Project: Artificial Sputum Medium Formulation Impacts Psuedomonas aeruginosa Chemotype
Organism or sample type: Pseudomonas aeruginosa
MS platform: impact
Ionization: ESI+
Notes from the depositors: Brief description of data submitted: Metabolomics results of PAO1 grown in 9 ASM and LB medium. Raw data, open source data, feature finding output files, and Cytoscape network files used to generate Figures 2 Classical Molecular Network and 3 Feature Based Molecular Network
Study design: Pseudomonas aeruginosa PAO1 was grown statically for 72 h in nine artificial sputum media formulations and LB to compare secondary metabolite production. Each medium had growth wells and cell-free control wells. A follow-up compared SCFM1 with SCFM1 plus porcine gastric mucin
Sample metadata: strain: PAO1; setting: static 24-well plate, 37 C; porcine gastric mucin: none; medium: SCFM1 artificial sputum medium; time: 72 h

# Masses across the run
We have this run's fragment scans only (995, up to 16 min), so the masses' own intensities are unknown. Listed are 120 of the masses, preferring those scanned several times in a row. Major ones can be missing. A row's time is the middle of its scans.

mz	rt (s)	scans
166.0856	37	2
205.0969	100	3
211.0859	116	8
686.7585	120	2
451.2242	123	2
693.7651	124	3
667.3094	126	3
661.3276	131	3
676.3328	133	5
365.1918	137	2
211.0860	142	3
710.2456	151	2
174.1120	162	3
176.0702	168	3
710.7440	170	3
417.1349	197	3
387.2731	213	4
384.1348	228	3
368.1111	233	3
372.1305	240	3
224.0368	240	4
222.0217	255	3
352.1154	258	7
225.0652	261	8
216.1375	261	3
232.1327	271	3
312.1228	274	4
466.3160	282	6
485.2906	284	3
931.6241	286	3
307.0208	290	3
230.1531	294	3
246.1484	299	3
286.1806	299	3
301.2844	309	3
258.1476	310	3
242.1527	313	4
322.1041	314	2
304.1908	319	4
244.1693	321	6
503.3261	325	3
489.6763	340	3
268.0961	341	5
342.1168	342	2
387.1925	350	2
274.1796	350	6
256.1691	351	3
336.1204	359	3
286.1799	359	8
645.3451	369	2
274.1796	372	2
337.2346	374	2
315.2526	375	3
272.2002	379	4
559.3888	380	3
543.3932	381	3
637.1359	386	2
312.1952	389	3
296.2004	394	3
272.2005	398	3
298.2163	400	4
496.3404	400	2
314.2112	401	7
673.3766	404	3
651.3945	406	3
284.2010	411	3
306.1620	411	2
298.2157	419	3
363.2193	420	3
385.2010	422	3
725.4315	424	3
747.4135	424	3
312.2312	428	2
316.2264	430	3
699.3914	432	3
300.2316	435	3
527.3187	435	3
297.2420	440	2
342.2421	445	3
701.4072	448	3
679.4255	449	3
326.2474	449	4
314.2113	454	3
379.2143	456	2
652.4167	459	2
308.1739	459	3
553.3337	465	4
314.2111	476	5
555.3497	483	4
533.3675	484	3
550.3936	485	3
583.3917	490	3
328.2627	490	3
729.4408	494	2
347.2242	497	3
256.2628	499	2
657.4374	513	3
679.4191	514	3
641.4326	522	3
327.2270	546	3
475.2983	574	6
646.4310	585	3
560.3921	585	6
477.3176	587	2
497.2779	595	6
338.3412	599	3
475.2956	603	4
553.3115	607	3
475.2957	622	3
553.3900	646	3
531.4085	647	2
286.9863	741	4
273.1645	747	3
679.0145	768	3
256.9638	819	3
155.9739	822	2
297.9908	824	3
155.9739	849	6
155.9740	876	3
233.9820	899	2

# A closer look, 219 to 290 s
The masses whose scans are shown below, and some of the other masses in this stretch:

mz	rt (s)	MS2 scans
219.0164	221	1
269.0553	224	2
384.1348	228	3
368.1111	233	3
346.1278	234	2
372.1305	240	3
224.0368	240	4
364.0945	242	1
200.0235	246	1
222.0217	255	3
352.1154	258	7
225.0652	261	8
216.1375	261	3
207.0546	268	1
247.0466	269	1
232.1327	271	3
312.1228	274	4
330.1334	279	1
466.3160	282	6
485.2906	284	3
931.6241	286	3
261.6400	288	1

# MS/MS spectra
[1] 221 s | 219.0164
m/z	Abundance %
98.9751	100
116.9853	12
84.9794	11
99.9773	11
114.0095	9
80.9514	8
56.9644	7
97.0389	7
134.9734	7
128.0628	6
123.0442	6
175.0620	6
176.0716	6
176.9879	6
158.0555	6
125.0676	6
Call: Likely inorganic or metal-containing ion.

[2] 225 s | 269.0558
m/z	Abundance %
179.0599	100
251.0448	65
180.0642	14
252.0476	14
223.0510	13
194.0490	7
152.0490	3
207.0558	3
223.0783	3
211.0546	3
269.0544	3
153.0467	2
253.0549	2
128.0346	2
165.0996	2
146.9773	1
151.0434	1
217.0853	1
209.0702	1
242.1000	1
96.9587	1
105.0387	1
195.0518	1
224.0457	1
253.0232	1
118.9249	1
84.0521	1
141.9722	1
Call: [M+H]+ of C14H8N2O4; a weak lead is Phenazine-1,6-dicarboxylic acid, O=C(O)c1cccc2nc3c(C(=O)O)cccc3nc12 or something close to it. A better scan would help confirm this.
Structure candidates for C14H8N2O4 [M+H]+, most likely first:
Phenazine-1,6-dicarboxylic acid, O=C(O)c1cccc2nc3c(C(=O)O)cccc3nc12 (0.28)
phenazine-1,4-dicarboxylic acid, O=C(O)c1ccc(C(=O)O)c2nc3ccccc3nc12 (0.05)
phenazine-1,9-dicarboxylic acid, O=C(O)c1cccc2nc3cccc(C(=O)O)c3nc12 (0.03)
none of these (0.64)
Assigned peaks:
179.0599 C12H7N2+ (loss of C2H2O4)
269.0544 C14H9N2O4+ precursor

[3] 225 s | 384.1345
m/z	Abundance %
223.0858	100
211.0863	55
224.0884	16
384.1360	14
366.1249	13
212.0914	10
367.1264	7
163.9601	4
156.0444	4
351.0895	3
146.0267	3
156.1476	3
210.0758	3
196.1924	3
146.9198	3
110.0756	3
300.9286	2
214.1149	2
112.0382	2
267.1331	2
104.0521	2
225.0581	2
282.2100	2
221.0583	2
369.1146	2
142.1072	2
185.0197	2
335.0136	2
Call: Tentative composition C23H18N3O3+. A better scan would help confirm this.
Assigned peaks:
156.0444 C10H6NO+
211.0863 C13H11N2O+ (loss of C10H7NO2)
223.0858 C14H11N2O+ (loss of C9H7NO2)
384.1360 C23H18N3O3+ precursor

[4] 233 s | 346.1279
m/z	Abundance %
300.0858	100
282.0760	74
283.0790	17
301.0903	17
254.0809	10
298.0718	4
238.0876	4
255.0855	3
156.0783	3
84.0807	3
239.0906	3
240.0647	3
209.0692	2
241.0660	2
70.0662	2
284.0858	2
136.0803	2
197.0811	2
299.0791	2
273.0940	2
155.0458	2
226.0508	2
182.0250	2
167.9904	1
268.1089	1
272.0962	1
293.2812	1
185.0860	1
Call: Ion C18H20NO6+, likely [M+H]+ of C18H19NO6; structure open.
Assigned peaks:
254.0809 C15H12NO3+ (loss of C3H8O3)
282.0760 C16H12NO4+
300.0858 C16H14NO5+ (loss of C2H6O)

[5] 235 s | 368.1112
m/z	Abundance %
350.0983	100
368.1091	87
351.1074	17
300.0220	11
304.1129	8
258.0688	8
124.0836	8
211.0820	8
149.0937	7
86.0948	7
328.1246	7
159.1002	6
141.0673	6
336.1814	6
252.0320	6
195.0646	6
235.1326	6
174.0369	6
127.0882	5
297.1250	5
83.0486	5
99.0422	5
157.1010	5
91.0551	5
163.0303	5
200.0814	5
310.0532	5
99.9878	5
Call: Comes out with scan 4, and the two masses fit one molecule, C18H19NO6, as [M+H]+ there and [M+Na]+ here. That would make the ion C18H19NNaO6+.
Assigned peaks:
83.0486 C5H7O+
99.0422 C3H8NaO2+
149.0937 C8H14NaO+
157.1010 C12H13+
159.1002 C8H15O3+
174.0369 C4H9NNaO5+ (loss of C14H10O)
195.0646 C10H11O4+ (loss of C8H8NNaO2)
350.0983 C18H17NNaO5+ (loss of H2O)
351.1074 C18H18NNaO5+•
368.1091 C18H19NNaO6+ precursor

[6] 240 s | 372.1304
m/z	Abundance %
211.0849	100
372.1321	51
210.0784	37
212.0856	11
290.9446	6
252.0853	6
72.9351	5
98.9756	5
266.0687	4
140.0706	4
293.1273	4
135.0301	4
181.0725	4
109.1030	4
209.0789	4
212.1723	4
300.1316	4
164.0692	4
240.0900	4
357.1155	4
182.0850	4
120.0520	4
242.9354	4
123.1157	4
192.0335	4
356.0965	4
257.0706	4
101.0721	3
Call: Likely O=C(Nc1cccc(C(F)(F)F)c1)c1ccccc1NCc1ccncc1 (C20H16F3N3O, [M+H]+).
Structure candidates for C20H16F3N3O [M+H]+, most likely first:
O=C(Nc1cccc(C(F)(F)F)c1)c1ccccc1NCc1ccncc1 (0.70)
none of these (0.30)
Assigned peaks:
210.0784 C13H10N2O+•
211.0849 C13H11N2O+ (loss of C7H6F3N)
372.1321 C20H17F3N3O+ precursor

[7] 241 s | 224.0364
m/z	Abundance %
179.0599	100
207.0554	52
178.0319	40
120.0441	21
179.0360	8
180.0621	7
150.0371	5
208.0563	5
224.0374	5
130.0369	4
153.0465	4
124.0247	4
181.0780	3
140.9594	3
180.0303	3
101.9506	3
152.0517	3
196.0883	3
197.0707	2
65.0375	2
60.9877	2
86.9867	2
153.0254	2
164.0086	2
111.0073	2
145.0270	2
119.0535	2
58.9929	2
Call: The ion is C10H10NO3S+. Some main peaks are unassigned, so the spectrum may be mixed.

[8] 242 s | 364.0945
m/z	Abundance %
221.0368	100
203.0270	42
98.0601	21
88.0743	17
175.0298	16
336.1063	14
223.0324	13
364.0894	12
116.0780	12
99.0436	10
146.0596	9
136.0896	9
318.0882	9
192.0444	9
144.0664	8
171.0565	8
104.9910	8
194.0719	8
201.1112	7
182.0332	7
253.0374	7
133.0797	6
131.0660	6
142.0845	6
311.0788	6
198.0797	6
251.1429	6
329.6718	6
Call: Tentative composition C16H18N3O5S+.
Assigned peaks:
98.0601 C5H8NO+
99.0436 C5H7O2+
146.0596 C9H8NO+
203.0270 C10H7N2OS+ (loss of C6H11NO4)
221.0368 C10H9N2O2S+ (loss of C6H9NO3)
223.0324 C13H7N2S+
318.0882 C15H16N3O3S+ (loss of CH2O2)

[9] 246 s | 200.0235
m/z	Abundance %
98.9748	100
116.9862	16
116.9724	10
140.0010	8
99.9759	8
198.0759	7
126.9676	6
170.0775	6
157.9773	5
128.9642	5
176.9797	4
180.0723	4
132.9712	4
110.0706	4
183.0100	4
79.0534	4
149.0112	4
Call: Likely inorganic or metal-containing ion.

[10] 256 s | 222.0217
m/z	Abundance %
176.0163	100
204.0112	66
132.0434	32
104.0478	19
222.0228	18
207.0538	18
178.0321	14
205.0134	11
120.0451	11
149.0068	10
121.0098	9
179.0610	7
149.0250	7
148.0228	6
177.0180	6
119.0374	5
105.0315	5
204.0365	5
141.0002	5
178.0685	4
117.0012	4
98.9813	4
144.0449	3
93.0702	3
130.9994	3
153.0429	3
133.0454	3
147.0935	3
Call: Ion C10H8NO3S+, likely [M+H]+ of C10H7NO3S; structure open. A better scan would help confirm this.
Structure candidates for C10H7NO3S [M+H]+, most likely first:
Aeruginoic acid, O=C(O)c1csc(-c2ccccc2O)n1 (0.14)
none of these (0.86)
Assigned peaks:
121.0098 C7H5S+ (loss of C3H3NO3)
132.0434 C8H6NO+ (loss of C2H2O2S)
141.0002 C6H5O2S+ (loss of C4H3NO)
176.0163 C9H6NOS+ (loss of CH2O2)
178.0321 C9H8NOS+ (loss of CO2)
204.0112 C10H6NO2S+ (loss of H2O)
222.0228 C10H8NO3S+ precursor

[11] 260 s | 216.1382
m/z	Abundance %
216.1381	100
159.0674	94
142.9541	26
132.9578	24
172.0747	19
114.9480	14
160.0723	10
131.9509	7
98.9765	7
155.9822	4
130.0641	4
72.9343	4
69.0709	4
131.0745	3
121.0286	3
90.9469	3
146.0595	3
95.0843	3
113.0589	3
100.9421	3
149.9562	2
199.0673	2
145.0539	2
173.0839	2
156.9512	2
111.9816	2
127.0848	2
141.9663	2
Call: [M+H]+ of C14H17NO; best candidate, uncertain: Pseudane V, CCCCCc1cc(=O)c2ccccc2[nH]1. Likely class: Quinolines and derivatives.
Structure candidates for C14H17NO [M+H]+, most likely first:
Pseudane V, CCCCCc1cc(=O)c2ccccc2[nH]1 (0.57)
2-isopentylquinoline-4-one, CC(C)CCc1cc(=O)c2ccccc2[nH]1 (0.08)
none of these (0.35)
Assigned peaks:
130.0641 C9H8N+ (loss of C5H10O)
159.0674 C10H9NO+•
172.0747 C11H10NO+ (loss of C3H8)
216.1381 C14H18NO+ precursor

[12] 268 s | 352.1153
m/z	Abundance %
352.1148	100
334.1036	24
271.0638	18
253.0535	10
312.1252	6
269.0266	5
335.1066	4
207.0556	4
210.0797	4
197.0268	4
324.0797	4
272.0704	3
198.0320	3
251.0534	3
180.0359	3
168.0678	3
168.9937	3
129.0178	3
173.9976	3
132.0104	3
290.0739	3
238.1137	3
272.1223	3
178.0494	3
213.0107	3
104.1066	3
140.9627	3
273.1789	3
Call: Tentative composition C20H18NO5+. A better scan would help confirm this.

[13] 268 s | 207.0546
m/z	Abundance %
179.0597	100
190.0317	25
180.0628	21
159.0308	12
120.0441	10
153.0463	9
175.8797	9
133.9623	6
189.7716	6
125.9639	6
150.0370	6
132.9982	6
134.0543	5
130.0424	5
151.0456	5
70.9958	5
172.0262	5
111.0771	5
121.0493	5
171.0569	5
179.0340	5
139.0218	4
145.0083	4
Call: The ion is C13H7N2O+.
Assigned peaks:
179.0597 C12H7N2+ (loss of CO)

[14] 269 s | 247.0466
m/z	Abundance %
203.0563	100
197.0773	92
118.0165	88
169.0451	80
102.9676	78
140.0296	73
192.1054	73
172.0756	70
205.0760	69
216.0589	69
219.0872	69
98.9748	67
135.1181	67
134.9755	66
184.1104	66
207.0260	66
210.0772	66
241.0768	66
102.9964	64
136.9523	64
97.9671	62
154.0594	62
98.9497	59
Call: The ion is C13H8N2NaO2+. This ion alone may not settle the call. Some main peaks are unassigned, so the spectrum may be mixed.

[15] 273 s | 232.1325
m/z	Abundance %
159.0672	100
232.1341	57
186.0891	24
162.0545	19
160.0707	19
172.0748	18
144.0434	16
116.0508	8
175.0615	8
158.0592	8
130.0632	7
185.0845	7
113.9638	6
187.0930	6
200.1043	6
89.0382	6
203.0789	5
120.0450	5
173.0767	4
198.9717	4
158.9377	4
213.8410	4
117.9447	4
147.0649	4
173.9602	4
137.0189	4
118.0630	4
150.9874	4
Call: Ion C14H18NO2+, likely [M+H]+ of C14H17NO2; structure open.
Assigned peaks:
89.0382 C7H5+ (loss of C7H13NO2)
144.0434 C9H6NO+ (loss of C5H12O)
158.0592 C10H8NO+ (loss of C4H10O)
159.0672 C10H9NO+•
162.0545 C9H8NO2+ (loss of C5H10)
172.0748 C11H10NO+ (loss of C3H8O)
232.1341 C14H18NO2+ precursor

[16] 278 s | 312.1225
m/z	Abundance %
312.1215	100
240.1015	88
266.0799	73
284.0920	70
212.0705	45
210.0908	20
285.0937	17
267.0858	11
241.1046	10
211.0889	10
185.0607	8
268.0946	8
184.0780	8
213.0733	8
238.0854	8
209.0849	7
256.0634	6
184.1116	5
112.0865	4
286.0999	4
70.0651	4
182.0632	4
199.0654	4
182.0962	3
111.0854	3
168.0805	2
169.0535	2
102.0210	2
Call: Ion C18H18NO4+, likely [M+H]+ of C18H17NO4; structure open.
Structure candidates for C18H17NO4 [M+H]+, most likely first:
CCOC(=O)c1oc2c(c1C)c(=O)n1c3c(cccc23)CCC1 (in silico) (0.10)
none of these (0.90)
Assigned peaks:
70.0651 C4H8N+
184.1116 C13H14N+ (loss of C5H4O4)
210.0908 C14H12NO+ (loss of C4H6O3)
212.0705 C13H10NO2+ (loss of C5H8O2)
238.0854 C15H12NO2+ (loss of C3H6O2)
240.1015 C15H14NO2+ (loss of C3H4O2)
266.0799 C16H12NO3+ (loss of C2H6O)
268.0946 C16H14NO3+ (loss of C2H4O)
284.0920 C16H14NO4+ (loss of C2H4)
312.1215 C18H18NO4+ precursor

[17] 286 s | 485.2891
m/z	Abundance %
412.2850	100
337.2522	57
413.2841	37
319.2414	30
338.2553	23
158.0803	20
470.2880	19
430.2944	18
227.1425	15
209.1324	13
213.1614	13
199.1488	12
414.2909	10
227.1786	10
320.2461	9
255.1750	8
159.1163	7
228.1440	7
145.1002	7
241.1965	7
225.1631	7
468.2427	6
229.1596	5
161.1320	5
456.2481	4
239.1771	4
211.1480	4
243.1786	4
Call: Low-mass fragments fit 159.1163 C12H15+, 145.1002 C11H13+.

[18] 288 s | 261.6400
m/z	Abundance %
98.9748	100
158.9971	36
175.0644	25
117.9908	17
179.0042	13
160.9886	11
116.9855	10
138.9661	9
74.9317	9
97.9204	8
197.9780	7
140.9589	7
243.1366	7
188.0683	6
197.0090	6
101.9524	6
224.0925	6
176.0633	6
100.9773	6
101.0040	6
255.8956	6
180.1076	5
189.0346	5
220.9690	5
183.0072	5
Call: Likely inorganic or metal-containing ion. A better scan would help confirm this.

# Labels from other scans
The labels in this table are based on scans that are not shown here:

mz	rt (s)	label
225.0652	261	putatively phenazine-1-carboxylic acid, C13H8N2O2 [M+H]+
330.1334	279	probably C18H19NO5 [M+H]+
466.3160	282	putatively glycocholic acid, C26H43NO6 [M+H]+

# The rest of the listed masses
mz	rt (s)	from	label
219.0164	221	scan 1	probably an inorganic or metal-containing ion
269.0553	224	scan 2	tentatively Phenazine-1,6-dicarboxylic acid or an isomer, C14H8N2O4 [M+H]+
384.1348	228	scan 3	tentatively C23H18N3O3+
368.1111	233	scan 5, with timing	probably [M+Na]+ of the molecule that gives 346.1278 (C18H19NO6)
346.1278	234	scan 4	probably C18H19NO6 [M+H]+
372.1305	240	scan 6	likely O=C(Nc1cccc(C(F)(F)F)c1)c1ccccc1NCc1ccncc1, C20H16F3N3O [M+H]+
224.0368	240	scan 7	probably C10H10NO3S+ (the spectrum may be mixed)
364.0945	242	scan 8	tentatively C16H18N3O5S+
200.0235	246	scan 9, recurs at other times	probably an inorganic or metal-containing ion (perhaps background, or a peak's tail)
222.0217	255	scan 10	probably C10H7NO3S [M+H]+
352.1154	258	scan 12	tentatively C20H18NO5+
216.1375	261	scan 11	tentatively Pseudane V, C14H17NO [M+H]+
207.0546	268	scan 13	C13H7N2O+
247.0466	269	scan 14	probably C13H8N2NaO2+ (the spectrum may be mixed)
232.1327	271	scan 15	probably C14H17NO2 [M+H]+
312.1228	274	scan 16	probably C18H17NO4 [M+H]+
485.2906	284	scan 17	no label
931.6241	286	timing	probably [2M+H]+ of the molecule that gives 466.3160 (putatively glycocholic acid)
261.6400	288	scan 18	probably an inorganic or metal-containing ion

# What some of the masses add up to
- At 234 s, 2 masses probably come from one molecule, C18H19NO6: 346.1278 [M+H]+ and 368.1111 [M+Na]+.
- At 282 s, 2 masses probably come from one molecule, putatively glycocholic acid (C26H43NO6): 466.3160 [M+H]+ and 931.6241 [2M+H]+.